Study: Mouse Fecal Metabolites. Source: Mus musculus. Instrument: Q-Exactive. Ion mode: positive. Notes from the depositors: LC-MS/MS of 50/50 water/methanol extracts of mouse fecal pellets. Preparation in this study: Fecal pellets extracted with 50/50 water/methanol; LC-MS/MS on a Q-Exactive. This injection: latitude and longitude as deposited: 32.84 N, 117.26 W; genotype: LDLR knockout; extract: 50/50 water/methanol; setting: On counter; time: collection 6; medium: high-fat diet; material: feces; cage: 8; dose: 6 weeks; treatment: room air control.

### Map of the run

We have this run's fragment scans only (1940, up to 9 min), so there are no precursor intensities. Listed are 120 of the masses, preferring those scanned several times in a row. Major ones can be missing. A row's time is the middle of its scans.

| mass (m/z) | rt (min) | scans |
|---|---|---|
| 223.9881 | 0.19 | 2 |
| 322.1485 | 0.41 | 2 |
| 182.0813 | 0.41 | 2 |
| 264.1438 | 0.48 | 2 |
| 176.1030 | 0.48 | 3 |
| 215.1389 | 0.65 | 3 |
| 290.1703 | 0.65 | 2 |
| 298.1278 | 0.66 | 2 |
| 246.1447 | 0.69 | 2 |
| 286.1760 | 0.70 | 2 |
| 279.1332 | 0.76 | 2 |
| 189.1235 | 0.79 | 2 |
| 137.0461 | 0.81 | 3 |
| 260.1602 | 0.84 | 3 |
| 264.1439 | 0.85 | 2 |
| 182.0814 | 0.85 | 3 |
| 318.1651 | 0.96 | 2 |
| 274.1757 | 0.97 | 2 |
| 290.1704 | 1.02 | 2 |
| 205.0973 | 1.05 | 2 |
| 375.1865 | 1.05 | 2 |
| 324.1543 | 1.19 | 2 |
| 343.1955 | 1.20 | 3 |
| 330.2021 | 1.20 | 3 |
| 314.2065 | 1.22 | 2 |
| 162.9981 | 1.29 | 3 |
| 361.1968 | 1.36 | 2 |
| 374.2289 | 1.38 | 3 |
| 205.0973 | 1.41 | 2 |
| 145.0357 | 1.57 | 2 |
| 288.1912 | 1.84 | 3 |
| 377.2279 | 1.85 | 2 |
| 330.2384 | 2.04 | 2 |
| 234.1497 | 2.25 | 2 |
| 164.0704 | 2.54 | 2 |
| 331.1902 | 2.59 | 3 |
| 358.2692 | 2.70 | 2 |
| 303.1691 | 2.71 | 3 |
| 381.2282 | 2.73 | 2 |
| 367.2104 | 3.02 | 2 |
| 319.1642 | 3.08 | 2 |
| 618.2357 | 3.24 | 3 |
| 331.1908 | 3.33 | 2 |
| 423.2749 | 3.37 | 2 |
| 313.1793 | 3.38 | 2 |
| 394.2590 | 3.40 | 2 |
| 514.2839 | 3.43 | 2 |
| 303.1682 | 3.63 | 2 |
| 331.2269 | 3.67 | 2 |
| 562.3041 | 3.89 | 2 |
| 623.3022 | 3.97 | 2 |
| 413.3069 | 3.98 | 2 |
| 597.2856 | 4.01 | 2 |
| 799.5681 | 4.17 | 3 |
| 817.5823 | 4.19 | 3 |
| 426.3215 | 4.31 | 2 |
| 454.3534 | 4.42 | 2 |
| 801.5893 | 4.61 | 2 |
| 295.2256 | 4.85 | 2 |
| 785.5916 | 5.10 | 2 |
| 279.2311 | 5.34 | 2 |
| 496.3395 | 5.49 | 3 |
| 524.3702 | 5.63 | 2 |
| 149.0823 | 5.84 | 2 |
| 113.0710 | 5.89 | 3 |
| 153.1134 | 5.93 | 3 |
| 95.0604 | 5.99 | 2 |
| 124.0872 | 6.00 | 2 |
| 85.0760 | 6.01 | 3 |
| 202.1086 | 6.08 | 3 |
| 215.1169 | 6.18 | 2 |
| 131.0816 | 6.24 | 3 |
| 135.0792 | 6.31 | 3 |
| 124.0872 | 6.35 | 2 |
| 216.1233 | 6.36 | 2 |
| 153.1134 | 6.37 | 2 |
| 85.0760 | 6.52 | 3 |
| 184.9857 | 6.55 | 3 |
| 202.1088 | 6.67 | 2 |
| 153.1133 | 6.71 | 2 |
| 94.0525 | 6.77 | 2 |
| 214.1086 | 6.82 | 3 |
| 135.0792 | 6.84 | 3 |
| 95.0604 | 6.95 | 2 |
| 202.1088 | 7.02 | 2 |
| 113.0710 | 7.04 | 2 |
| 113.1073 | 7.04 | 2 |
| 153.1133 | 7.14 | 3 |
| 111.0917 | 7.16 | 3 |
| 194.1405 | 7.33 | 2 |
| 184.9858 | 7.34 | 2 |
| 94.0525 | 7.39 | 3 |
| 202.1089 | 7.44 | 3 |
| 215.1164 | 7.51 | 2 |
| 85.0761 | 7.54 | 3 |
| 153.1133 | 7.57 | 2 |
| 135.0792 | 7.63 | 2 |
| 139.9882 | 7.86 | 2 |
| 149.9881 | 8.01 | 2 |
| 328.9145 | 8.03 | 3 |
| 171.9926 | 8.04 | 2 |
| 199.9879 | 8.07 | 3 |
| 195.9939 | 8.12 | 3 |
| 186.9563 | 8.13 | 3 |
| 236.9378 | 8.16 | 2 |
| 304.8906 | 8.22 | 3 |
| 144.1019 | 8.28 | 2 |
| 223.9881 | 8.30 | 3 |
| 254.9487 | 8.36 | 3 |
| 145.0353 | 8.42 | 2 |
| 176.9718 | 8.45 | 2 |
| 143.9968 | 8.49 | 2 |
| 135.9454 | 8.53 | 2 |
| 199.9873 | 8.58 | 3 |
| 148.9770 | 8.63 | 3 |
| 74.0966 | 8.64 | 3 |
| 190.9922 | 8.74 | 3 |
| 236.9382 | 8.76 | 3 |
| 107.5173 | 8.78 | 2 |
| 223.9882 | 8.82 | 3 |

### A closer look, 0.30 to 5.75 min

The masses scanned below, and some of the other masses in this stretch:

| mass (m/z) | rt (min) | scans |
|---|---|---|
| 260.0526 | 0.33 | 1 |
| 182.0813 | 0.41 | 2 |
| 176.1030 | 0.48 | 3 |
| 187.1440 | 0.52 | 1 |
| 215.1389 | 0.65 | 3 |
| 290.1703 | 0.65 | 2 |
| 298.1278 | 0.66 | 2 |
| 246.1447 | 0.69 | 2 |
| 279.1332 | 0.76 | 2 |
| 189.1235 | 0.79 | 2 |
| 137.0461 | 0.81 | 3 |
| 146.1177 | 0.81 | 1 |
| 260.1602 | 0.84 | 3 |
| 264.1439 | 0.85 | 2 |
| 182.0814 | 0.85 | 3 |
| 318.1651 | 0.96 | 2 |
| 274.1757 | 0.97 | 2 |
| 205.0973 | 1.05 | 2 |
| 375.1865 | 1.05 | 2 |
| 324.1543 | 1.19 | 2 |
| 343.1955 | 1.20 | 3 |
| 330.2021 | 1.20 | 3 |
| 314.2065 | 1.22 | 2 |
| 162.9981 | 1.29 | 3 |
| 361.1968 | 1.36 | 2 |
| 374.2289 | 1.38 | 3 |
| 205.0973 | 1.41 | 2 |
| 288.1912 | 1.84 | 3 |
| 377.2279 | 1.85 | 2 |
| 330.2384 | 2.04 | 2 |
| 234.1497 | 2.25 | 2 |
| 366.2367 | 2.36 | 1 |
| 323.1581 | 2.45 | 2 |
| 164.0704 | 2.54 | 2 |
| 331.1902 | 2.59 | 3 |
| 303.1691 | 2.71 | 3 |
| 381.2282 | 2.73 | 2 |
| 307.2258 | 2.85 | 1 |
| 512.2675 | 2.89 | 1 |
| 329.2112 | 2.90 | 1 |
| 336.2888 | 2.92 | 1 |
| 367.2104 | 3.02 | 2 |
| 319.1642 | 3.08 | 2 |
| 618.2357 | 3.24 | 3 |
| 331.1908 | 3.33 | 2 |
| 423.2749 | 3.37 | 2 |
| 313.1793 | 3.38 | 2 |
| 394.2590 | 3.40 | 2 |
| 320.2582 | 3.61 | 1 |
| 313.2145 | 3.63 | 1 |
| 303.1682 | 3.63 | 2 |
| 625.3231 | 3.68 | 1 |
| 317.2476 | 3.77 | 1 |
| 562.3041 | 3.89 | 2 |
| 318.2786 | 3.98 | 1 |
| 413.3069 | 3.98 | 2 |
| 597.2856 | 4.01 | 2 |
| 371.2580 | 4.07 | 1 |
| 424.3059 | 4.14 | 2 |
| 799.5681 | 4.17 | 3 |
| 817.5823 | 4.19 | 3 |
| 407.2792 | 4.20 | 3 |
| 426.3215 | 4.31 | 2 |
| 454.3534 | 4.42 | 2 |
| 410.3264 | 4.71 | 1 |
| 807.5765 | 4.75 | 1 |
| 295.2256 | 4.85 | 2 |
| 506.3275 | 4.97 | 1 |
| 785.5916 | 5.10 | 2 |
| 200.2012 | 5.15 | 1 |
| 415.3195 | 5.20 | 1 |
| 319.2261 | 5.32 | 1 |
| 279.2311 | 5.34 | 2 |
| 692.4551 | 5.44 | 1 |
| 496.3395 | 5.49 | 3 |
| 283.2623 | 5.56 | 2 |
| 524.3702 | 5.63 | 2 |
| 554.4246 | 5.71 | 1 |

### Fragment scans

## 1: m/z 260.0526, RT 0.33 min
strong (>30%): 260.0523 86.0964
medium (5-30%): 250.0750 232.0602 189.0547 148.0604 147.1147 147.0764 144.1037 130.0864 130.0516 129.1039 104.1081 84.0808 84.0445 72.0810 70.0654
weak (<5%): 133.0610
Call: C8H15KNO6+; most likely C8H15NO6 as [M+K]+. No structure assigned. This ion alone may not settle the call. (p = 0.91).
Annotated peaks:
260.0523: C8H15KNO6+ (precursor)
148.0604: C5H10NO4+
130.0864: C6H12NO2+
86.0964: C5H12N+
84.0808: C5H10N+
84.0445: C4H6NO+
72.0810: C4H10N+
70.0654: C4H8N+

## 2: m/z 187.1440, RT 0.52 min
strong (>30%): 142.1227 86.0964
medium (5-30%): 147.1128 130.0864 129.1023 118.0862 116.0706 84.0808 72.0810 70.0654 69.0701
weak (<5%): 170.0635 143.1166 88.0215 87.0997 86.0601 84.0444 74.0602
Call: The ion is C9H19N2O2+. (p = 0.96). Likely class: Carboxylic acids and derivatives.
Annotated peaks:
147.1128: C6H15N2O2+ loss of C3H4
142.1227: C8H16NO+ loss of CH3NO
130.0864: C6H12NO2+ loss of C3H7N
129.1023: C6H13N2O+ loss of C3H6O
118.0862: C5H12NO2+ loss of C4H7N
116.0706: C5H10NO2+ loss of C4H9N
86.0964: C5H12N+
84.0808: C5H10N+
72.0810: C4H10N+
70.0654: C4H8N+
69.0701: C5H9+

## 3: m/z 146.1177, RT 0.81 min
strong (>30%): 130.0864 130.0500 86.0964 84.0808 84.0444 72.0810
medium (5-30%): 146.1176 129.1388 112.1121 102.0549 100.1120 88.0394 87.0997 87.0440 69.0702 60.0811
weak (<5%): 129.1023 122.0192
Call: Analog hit: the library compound | CC(O)CNC(C)C(=O)O | [M+H]+ | delta -1.9793 | +CH2 -O. Likely C7H15NO2, observed as [M+H]+. The link is tentative.
Annotated peaks:
146.1176: C7H16NO2+ (precursor)
130.0864: C6H12NO2+ loss of CH4
102.0549: C4H8NO2+ loss of C3H8
100.1120: C6H14N+ loss of CH2O2
86.0964: C5H12N+ loss of C2H4O2
84.0808: C5H10N+ loss of C2H6O2
84.0444: C4H6NO+
72.0810: C4H10N+ loss of C3H6O2

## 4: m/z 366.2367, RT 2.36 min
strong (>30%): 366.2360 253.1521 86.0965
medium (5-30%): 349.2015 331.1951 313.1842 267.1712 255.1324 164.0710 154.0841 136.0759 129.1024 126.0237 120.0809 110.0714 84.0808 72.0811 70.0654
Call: C17H33N3NaO4+; most likely C17H33N3O4 as [M+Na]+. No structure assigned. (p = 0.90).
Annotated peaks:
366.2360: C17H33N3NaO4+ (precursor)
267.1712: C14H23N2O3+
253.1521: C11H22N2NaO3+
164.0710: C9H10NO2+
154.0841: C6H13NNaO2+
136.0759: C8H10NO+
129.1024: C6H13N2O+
120.0809: C8H10N+
110.0714: C5H8N3+
86.0965: C5H12N+
84.0808: C5H10N+
72.0811: C4H10N+
70.0654: C4H8N+

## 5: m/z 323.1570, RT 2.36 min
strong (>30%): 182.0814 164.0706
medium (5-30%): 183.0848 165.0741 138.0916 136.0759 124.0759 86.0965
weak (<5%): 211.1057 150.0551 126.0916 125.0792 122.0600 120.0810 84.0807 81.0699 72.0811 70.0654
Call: The ion is C16H23N2O5+. (p = 0.98).
Annotated peaks:
182.0814: C9H12NO3+
164.0706: C9H10NO2+
138.0916: C8H12NO+
136.0759: C8H10NO+
124.0759: C7H10NO+
86.0965: C5H12N+

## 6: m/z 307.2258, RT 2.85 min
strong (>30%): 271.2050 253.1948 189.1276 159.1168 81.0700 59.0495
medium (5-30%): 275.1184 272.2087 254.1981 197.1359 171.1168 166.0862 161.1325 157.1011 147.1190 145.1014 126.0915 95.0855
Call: C19H31O3+; most likely C19H30O3 as [M+H]+. No structure assigned. (p = 0.96). Likely class: Steroids and steroid derivatives.
Chance of each structure for C19H30O3 [M+H]+:
CC12CC(O)C3C(CCC4CC(O)CCC43C)C1CCC2=O: 12%
Androstenetriol, CC12CCC(O)CC1=CCC1C2CCC2(C)C(O)C(O)CC12: 12%
3beta,7alpha-dihydroxy-5alpha-androstan-17-one, CC12CCC3C(C(O)CC4CC(O)CCC43C)C1CCC2=O: 7%
CC12CCC(O)CC1=CCC1C2CCC2(C)C(O)CC(O)C12: 5%
CC12CCC3C(CC(O)C4CC(O)CCC43C)C1CCC2=O: 4%
not listed: 60%
Annotated peaks:
271.2050: C19H27O+ loss of 2 H2O
253.1948: C19H25+ loss of 3 H2O
189.1276: C13H17O+
161.1325: C12H17+
159.1168: C12H15+
157.1011: C12H13+
145.1014: C11H13+
95.0855: C7H11+
81.0700: C6H9+
59.0495: C3H7O+

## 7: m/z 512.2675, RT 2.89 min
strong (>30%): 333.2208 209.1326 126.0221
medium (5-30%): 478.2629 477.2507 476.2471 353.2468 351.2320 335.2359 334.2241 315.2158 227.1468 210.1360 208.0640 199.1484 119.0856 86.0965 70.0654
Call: Tentative composition C26H42NO7S+. (p = 0.78). Likely class: Steroids and steroid derivatives.
Annotated peaks:
476.2471: C26H38NO5S+ loss of 2 H2O
353.2468: C24H33O2+
351.2320: C24H31O2+
335.2359: C24H31O+
333.2208: C24H29O+
227.1468: C13H23OS+
209.1326: C16H17+
208.0640: C7H14NO4S+
199.1484: C15H19+
126.0221: C2H8NO3S+
119.0856: C9H11+
86.0965: C5H12N+
70.0654: C4H8N+

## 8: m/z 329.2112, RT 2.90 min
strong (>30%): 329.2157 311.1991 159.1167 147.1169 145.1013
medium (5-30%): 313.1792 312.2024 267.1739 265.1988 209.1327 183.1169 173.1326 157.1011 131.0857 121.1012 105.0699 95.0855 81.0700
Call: Level 3: related to the [M+H-H2O]+ ion of Gitoxigenin, CC12CCC(O)CC1CCC1C2CCC2(C)C(C3=CC(=O)OC3)C(O)CC12O, with -C2H4O (-44.0262 Da). That gives C21H29O3+. Treat the relationship as a lead only.
Annotated peaks:
311.1991: C21H27O2+ loss of H2O
209.1327: C16H17+
183.1169: C14H15+
173.1326: C13H17+
159.1167: C12H15+
157.1011: C12H13+
147.1169: C11H15+
145.1013: C11H13+
131.0857: C10H11+
121.1012: C9H13+
105.0699: C8H9+
95.0855: C7H11+
81.0700: C6H9+

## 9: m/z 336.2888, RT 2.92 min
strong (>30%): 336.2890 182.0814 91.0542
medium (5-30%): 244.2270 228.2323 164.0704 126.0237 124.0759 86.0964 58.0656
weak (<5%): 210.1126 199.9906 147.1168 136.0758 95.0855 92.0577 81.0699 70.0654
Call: The ion is C21H38NO2+. (p = 0.92).
Annotated peaks:
336.2890: C21H38NO2+ (precursor)
244.2270: C14H30NO2+ loss of C7H8
228.2323: C14H30NO+
147.1168: C11H15+
136.0758: C8H10NO+
124.0759: C7H10NO+
95.0855: C7H11+
91.0542: C7H7+
86.0964: C5H12N+
81.0699: C6H9+
70.0654: C4H8N+
58.0656: C3H8N+

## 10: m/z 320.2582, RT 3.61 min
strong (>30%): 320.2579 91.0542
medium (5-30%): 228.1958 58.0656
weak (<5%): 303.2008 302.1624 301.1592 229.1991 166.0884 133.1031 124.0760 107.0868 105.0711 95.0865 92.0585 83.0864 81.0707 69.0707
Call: C20H34NO2+; most likely C20H34NO2 as [M]+. No structure assigned. (p = 0.94).
Chance of each structure for C20H34NO2 [M]+:
C[N+](C)(CCCCCCCCCCC(=O)O)Cc1ccccc1 (in silico): 17%
not listed: 83%
Annotated peaks:
320.2579: C20H34NO2+ (precursor)
228.1958: C13H26NO2+ loss of C7H8
124.0760: C7H10NO+
95.0865: C7H11+
91.0542: C7H7+
83.0864: C6H11+
81.0707: C6H9+
69.0707: C5H9+
58.0656: C3H8N+

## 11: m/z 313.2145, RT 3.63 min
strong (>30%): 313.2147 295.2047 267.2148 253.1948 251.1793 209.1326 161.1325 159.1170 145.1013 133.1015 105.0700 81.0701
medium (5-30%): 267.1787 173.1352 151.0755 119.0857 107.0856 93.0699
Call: The ion is C21H29O2+. (p = 0.99).
Annotated peaks:
313.2147: C21H29O2+ (precursor)
295.2047: C21H27O+ loss of H2O
253.1948: C19H25+ loss of C2H4O2
251.1793: C19H23+ loss of C2H6O2
209.1326: C16H17+
161.1325: C12H17+
159.1170: C12H15+
151.0755: C9H11O2+
145.1013: C11H13+
133.1015: C10H13+
119.0857: C9H11+
107.0856: C8H11+
105.0700: C8H9+
93.0699: C7H9+
81.0701: C6H9+

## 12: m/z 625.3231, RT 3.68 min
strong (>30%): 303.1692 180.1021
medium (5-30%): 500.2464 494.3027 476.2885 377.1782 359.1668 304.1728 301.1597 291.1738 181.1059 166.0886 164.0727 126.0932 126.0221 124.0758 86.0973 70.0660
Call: C33H45N4O8+; most likely C33H44N4O8 as [M+H]+. No structure assigned. (p = 0.94). Likely class: Tetrapyrroles and derivatives.
Annotated peaks:
500.2464: C31H34NO5+
494.3027: C29H40N3O4+
303.1692: C17H23N2O3+
291.1738: C21H23O+
180.1021: C10H14NO2+
124.0758: C7H10NO+
86.0973: C5H12N+
70.0660: C4H8N+

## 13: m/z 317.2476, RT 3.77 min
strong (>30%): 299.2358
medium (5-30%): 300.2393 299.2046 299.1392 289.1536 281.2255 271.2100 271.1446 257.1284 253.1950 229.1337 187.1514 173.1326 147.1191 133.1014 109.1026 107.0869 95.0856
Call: The ion is C21H33O2+. (p = 1.00).
Chance of each structure for C21H32O2 [M+H]+:
5beta-pregnan-3,20-dione, CC(=O)C1CCC2C3CCC4CC(=O)CCC4(C)C3CCC12C: 7%
CC1(O)CC23CCC4C(CC=C5CC(O)CCC54C)C2CCC13: 6%
3beta-hydroxypregn-4-ene-20-one, CC(=O)C1CCC2C3CCC4=CC(O)CCC4(C)C3CCC12C: 4%
pregnenolone, CC(=O)C1CCC2C3CC=C4CC(O)CCC4(C)C3CCC12C: 4%
not listed: 79%
Annotated peaks:
299.2358: C21H31O+ loss of H2O
281.2255: C21H29+ loss of 2 H2O
253.1950: C19H25+
173.1326: C13H17+
133.1014: C10H13+
95.0856: C7H11+

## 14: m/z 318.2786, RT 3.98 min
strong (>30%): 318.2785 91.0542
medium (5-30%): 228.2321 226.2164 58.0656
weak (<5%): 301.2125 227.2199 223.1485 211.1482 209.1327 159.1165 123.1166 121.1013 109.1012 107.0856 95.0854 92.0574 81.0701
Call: C21H36NO+; most likely C21H36NO as [M]+. No structure assigned. (p = 0.91). Likely class: Benzene and substituted derivatives.
Chance of each structure for C21H36NO [M]+:
CC(=O)CCCCCCCCCC[N+](C)(C)Cc1ccccc1 (in silico): 17%
not listed: 83%
Annotated peaks:
318.2785: C21H36NO+ (precursor)
228.2321: C14H30NO+ loss of C7H6
226.2164: C14H28NO+ loss of C7H8
91.0542: C7H7+
58.0656: C3H8N+

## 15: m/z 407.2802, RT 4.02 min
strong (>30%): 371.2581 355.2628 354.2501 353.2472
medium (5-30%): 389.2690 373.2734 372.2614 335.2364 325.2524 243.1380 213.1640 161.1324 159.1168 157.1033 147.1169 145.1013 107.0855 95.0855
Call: Tentative: 3-alpha-7-beta-12-keto (C24H38O5, [M+H]+), CC(CCC(=O)O)C1CCC2C3C(O)CC4CC(O)CCC4(C)C3CC(=O)C12C, or a close isomer. Class: Steroids and steroid derivatives.
Annotated peaks:
389.2690: C24H37O4+ loss of H2O
371.2581: C24H35O3+ loss of 2 H2O
353.2472: C24H33O2+ loss of 3 H2O
335.2364: C24H31O+
325.2524: C23H33O+
213.1640: C16H21+
161.1324: C12H17+
159.1168: C12H15+
147.1169: C11H15+
145.1013: C11H13+
107.0855: C8H11+
95.0855: C7H11+

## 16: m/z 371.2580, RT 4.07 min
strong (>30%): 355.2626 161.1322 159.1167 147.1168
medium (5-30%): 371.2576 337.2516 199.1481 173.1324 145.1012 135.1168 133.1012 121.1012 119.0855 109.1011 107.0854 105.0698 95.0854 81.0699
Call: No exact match. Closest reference: Muricholic acid, CC(CCC(=O)O)C1CCC2C3C(O)C(O)C4CC(O)CCC4(C)C3CCC12C ([M+H-2H2O]+ 373.2737), shifted by -2.0157 (-H2). Ion formula C24H35O3+. The scaffold is a hypothesis.
Annotated peaks:
371.2576: C24H35O3+ (precursor)
199.1481: C15H19+
173.1324: C13H17+
161.1322: C12H17+
159.1167: C12H15+
147.1168: C11H15+
145.1012: C11H13+
135.1168: C10H15+
133.1012: C10H13+
121.1012: C9H13+
119.0855: C9H11+
109.1011: C8H13+
107.0854: C8H11+
105.0698: C8H9+
95.0854: C7H11+
81.0699: C6H9+

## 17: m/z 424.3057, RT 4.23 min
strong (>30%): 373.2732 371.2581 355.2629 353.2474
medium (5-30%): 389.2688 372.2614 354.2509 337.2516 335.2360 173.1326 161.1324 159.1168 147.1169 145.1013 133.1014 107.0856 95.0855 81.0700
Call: This mass peaks at the same time as that of scan 15, and the two masses fit one molecule, C24H38O5, as [M+H]+ there and [M+NH4]+ here. That would make the ion C24H42NO5+.
Annotated peaks:
389.2688: C24H37O4+ loss of H2O + NH3
371.2581: C24H35O3+ loss of 2 H2O + NH3
353.2474: C24H33O2+
335.2360: C24H31O+
173.1326: C13H17+
161.1324: C12H17+
159.1168: C12H15+
147.1169: C11H15+
145.1013: C11H13+
133.1014: C10H13+
107.0856: C8H11+
95.0855: C7H11+
81.0700: C6H9+

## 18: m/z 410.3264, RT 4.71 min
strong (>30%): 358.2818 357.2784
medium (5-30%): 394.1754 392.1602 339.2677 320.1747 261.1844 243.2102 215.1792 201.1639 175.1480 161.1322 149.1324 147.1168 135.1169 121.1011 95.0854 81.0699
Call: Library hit: Deoxycholic acid; C24H40O4; [M+NH4]+; CC(CCC(=O)O)C1CCC2C3CCC4CC(O)CCC4(C)C3CC(O)C12C. Ambiguous: ChenoDeoxyCholic acid (CC(CCC(=O)O)C1CCC2C3C(O)CC4CC(O)CCC4(C)C3CCC12C) fits too. Class: Lipids and lipid-like molecules > Steroids and steroid derivatives.
Annotated peaks:
357.2784: C24H37O2+ loss of 2 H2O + NH3
339.2677: C24H35O+
215.1792: C16H23+
201.1639: C15H21+
175.1480: C13H19+
161.1322: C12H17+
149.1324: C11H17+
147.1168: C11H15+
135.1169: C10H15+
121.1011: C9H13+
95.0854: C7H11+
81.0699: C6H9+

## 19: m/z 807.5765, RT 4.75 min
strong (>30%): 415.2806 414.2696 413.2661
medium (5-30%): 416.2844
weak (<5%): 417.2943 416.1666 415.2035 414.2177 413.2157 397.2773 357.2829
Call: Appears at about the same time as scan 18, and the two masses fit one molecule, C24H40O4, as [M+NH4]+ there and [2M+Na]+ here. The ion is then C48H80NaO8+.
Annotated peaks:
415.2806: C24H40NaO4+

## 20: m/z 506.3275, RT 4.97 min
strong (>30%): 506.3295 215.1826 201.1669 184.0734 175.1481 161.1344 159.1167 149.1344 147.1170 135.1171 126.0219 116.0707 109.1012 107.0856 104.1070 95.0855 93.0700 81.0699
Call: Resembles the [M+H-2H2O]+ spectrum of Taurochenodeoxycholic acid (CC(CCC(=O)NCCS(=O)(=O)O)C1CCC2C3C(O)CC4CC(O)CCC4(C)C3CCC12C, m/z 464.2829); the precursor differs by +C3H6. That gives C29H48NO4S+. Treat the relationship as a lead only.
Annotated peaks:
506.3295: C29H48NO4S+ (precursor)
215.1826: C13H27S+
201.1669: C12H25S+
175.1481: C13H19+
159.1167: C12H15+
147.1170: C11H15+
135.1171: C10H15+
126.0219: C2H8NO3S+
109.1012: C8H13+
107.0856: C8H11+
95.0855: C7H11+
93.0700: C7H9+
81.0699: C6H9+

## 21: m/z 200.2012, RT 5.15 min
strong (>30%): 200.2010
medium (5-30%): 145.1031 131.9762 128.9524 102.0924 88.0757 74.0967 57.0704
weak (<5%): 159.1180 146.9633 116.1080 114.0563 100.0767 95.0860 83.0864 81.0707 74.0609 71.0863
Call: C12H26NO+; most likely C12H25NO as [M+H]+. No structure assigned. (p = 0.98).
Annotated peaks:
200.2010: C12H26NO+ (precursor)
116.1080: C6H14NO+ loss of C6H12
100.0767: C5H10NO+
95.0860: C7H11+
88.0757: C4H10NO+
83.0864: C6H11+
81.0707: C6H9+
74.0967: C4H12N+
74.0609: C3H8NO+
71.0863: C5H11+
57.0704: C4H9+

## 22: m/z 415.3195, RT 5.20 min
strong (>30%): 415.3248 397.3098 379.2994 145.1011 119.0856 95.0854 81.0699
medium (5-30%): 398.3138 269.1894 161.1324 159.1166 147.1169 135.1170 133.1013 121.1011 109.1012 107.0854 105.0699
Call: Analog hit: cholestan-6-oxo-3,5-diol (LMST01010126) | CC(C)CCCC(C)C1CCC2C3CC(=O)C4(O)CC(O)CCC4(C)C3CCC12C | [M+H-H2O]+ | delta +13.9793 | +O -H2. That gives C27H43O3+. Treat the relationship as a lead only.
Annotated peaks:
415.3248: C27H43O3+ (precursor)
397.3098: C27H41O2+ loss of H2O
379.2994: C27H39O+ loss of 2 H2O
161.1324: C12H17+
159.1166: C12H15+
147.1169: C11H15+
145.1011: C11H13+
135.1170: C10H15+
133.1013: C10H13+
121.1011: C9H13+
119.0856: C9H11+
109.1012: C8H13+
107.0854: C8H11+
105.0699: C8H9+
95.0854: C7H11+
81.0699: C6H9+

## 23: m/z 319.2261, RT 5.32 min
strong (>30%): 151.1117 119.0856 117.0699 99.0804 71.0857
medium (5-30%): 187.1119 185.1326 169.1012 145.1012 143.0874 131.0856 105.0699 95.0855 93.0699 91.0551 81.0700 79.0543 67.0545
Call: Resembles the [M+H-H2O]+ spectrum of FA 20:4;O (m/z 303.2319); the precursor differs by +O. Ion formula C20H31O3+. The scaffold is a hypothesis.
Annotated peaks:
187.1119: C13H15O+
151.1117: C10H15O+
145.1012: C11H13+
131.0856: C10H11+
119.0856: C9H11+
117.0699: C9H9+
105.0699: C8H9+
99.0804: C6H11O+
95.0855: C7H11+
93.0699: C7H9+
91.0551: C7H7+
81.0700: C6H9+
79.0543: C6H7+
71.0857: C5H11+
67.0545: C5H7+

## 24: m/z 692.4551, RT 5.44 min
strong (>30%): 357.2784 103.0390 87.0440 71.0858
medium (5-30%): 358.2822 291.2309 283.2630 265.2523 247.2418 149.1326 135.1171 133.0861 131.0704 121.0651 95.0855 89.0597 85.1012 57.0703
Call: C35H66NO12+; most likely C35H62O12 as [M+NH4]+. No structure assigned. (p = 0.96).
Chance of each structure for C35H62O12 [M+NH4]+:
CCCCCCCCCc1ccc(OCCOCCOCCOCCOCCOCCOCCOCCOCCOCC(=O)O)cc1: 48%
CCC(C)CCC(CC)c1ccc(OCCOCCOCCOCCOCCOCCOCCOCCOCCOCC(=O)O)cc1: 7%
not listed: 45%
Annotated peaks:
357.2784: C24H37O2+
291.2309: C19H31O2+
283.2630: C18H35O2+
265.2523: C18H33O+
247.2418: C18H31+
149.1326: C11H17+
135.1171: C10H15+
133.0861: C6H13O3+
131.0704: C6H11O3+
121.0651: C8H9O+
103.0390: C4H7O3+
95.0855: C7H11+
89.0597: C4H9O2+
87.0440: C4H7O2+
85.1012: C6H13+
71.0858: C5H11+
57.0703: C4H9+

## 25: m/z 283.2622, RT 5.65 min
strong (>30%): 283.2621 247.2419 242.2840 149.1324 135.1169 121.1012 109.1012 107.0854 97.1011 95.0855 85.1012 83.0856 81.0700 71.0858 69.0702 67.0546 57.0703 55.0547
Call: Tentative composition C18H35O2+. (p = 0.80).
Annotated peaks:
283.2621: C18H35O2+ (precursor)
247.2419: C18H31+ loss of 2 H2O
149.1324: C11H17+
135.1169: C10H15+
121.1012: C9H13+
109.1012: C8H13+
107.0854: C8H11+
97.1011: C7H13+
95.0855: C7H11+
85.1012: C6H13+
83.0856: C6H11+
81.0700: C6H9+
71.0858: C5H11+
69.0702: C5H9+
67.0546: C5H7+
57.0703: C4H9+
55.0547: C4H7+

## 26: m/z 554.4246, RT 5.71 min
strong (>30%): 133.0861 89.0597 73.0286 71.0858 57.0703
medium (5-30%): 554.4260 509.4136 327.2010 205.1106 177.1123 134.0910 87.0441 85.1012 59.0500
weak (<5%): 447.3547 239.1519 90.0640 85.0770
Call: C28H60NO9+; most likely C28H56O9 as [M+NH4]+. No structure assigned. (p = 0.96).
Chance of each structure for C28H56O9 [M+NH4]+:
CCCCCCCCCCCCCC(=O)OCCOCCOCCOCCOCCOCCOCCO: 25%
not listed: 75%
Annotated peaks:
554.4260: C28H60NO9+ (precursor)
327.2010: C14H31O8+
177.1123: C8H17O4+
133.0861: C6H13O3+
89.0597: C4H9O2+
87.0441: C4H7O2+
85.1012: C6H13+
73.0286: C3H5O2+
71.0858: C5H11+
59.0500: C3H7O+
57.0703: C4H9+

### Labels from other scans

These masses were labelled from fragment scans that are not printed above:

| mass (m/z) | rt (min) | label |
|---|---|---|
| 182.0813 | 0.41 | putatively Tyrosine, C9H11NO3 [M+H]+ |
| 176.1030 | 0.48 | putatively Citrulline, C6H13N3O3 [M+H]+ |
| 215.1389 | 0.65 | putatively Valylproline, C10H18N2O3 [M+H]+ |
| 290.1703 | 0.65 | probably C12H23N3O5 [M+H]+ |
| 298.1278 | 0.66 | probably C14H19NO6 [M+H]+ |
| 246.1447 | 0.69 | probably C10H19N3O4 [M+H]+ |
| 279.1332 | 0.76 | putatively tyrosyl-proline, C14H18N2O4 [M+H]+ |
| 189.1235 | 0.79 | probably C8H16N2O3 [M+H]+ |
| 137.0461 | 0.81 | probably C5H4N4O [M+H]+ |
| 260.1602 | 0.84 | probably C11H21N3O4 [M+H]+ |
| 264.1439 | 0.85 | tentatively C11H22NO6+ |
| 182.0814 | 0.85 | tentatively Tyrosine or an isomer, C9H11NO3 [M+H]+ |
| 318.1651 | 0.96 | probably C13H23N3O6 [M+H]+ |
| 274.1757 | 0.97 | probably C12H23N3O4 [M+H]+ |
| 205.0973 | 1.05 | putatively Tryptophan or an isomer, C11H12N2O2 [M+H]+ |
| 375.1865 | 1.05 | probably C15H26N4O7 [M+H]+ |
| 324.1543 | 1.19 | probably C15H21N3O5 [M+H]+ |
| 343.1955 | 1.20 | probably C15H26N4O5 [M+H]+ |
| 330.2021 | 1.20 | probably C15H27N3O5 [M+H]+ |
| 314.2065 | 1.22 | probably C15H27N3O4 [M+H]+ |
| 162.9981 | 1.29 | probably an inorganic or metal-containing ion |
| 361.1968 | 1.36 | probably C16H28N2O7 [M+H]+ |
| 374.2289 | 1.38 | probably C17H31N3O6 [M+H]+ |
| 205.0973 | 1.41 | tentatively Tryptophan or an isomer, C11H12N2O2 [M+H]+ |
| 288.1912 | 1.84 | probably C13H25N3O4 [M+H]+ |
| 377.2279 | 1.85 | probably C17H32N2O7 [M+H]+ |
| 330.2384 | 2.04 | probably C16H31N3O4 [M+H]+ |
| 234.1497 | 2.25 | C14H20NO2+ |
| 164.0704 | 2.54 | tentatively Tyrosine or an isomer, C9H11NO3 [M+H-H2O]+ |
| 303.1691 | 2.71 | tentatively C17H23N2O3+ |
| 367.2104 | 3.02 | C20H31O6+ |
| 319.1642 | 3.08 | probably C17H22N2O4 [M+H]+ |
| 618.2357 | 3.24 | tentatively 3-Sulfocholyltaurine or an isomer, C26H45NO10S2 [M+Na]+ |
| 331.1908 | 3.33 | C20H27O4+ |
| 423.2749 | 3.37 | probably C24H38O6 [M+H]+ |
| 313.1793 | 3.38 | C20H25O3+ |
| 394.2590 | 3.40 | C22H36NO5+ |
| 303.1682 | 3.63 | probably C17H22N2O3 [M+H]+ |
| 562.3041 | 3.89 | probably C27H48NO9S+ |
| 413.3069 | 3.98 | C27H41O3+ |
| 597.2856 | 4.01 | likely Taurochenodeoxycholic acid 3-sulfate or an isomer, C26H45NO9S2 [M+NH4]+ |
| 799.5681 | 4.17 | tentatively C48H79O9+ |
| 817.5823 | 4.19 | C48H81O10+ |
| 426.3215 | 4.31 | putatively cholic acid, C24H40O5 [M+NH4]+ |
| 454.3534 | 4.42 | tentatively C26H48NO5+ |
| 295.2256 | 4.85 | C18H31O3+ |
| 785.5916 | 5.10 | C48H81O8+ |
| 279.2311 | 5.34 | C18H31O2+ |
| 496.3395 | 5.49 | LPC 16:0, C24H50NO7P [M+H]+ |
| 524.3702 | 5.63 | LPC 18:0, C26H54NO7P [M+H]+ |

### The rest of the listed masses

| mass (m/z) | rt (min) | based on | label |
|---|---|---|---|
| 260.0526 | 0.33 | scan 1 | probably C8H15NO6 [M+K]+ |
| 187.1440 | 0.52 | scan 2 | C9H19N2O2+ |
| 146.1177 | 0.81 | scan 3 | probably C7H15NO2 [M+H]+ |
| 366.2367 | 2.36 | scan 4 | probably C17H33N3O4 [M+Na]+ |
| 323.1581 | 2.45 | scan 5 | C16H23N2O5+ |
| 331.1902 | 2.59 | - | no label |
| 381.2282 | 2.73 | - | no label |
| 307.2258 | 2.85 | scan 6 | probably C19H30O3 [M+H]+ |
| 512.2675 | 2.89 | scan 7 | tentatively C26H42NO7S+ |
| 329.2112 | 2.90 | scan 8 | C21H29O3+ |
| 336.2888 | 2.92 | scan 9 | C21H38NO2+ |
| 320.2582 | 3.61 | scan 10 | probably C20H34NO2 [M]+ |
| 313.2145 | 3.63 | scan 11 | C21H29O2+ |
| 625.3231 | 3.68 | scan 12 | probably C33H44N4O8 [M+H]+ |
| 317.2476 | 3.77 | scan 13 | C21H33O2+ |
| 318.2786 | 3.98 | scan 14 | probably C21H36NO [M]+ |
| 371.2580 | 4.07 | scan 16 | C24H35O3+ |
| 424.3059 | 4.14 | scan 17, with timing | probably [M+NH4]+ of the molecule that gives 407.2792 (tentatively 3-alpha-7-beta-12-keto or an isomer) |
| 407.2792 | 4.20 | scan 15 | tentatively 3-alpha-7-beta-12-keto or an isomer, C24H38O5 [M+H]+ |
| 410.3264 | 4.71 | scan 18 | putatively Deoxycholic acid or an isomer, C24H40O4 [M+NH4]+ |
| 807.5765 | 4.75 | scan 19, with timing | probably [2M+Na]+ of the molecule that gives 410.3264 (putatively Deoxycholic acid or an isomer) |
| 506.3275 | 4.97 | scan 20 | C29H48NO4S+ |
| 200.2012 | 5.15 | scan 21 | probably C12H25NO [M+H]+ |
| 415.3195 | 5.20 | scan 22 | C27H43O3+ |
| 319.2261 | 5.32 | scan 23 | C20H31O3+ |
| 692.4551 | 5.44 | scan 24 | probably C35H62O12 [M+NH4]+ |
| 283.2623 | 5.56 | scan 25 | tentatively C18H35O2+ |
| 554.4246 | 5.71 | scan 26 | probably C28H56O9 [M+NH4]+ |

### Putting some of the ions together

- At 4.20 min, 2 masses probably come from one molecule, tentatively 3-alpha-7-beta-12-keto or an isomer (C24H38O5): 407.2792 [M+H]+ and 424.3059 [M+NH4]+.
- At 4.71 min, 2 masses probably come from one molecule, putatively Deoxycholic acid or an isomer (C24H40O4): 410.3264 [M+NH4]+ and 807.5765 [2M+Na]+.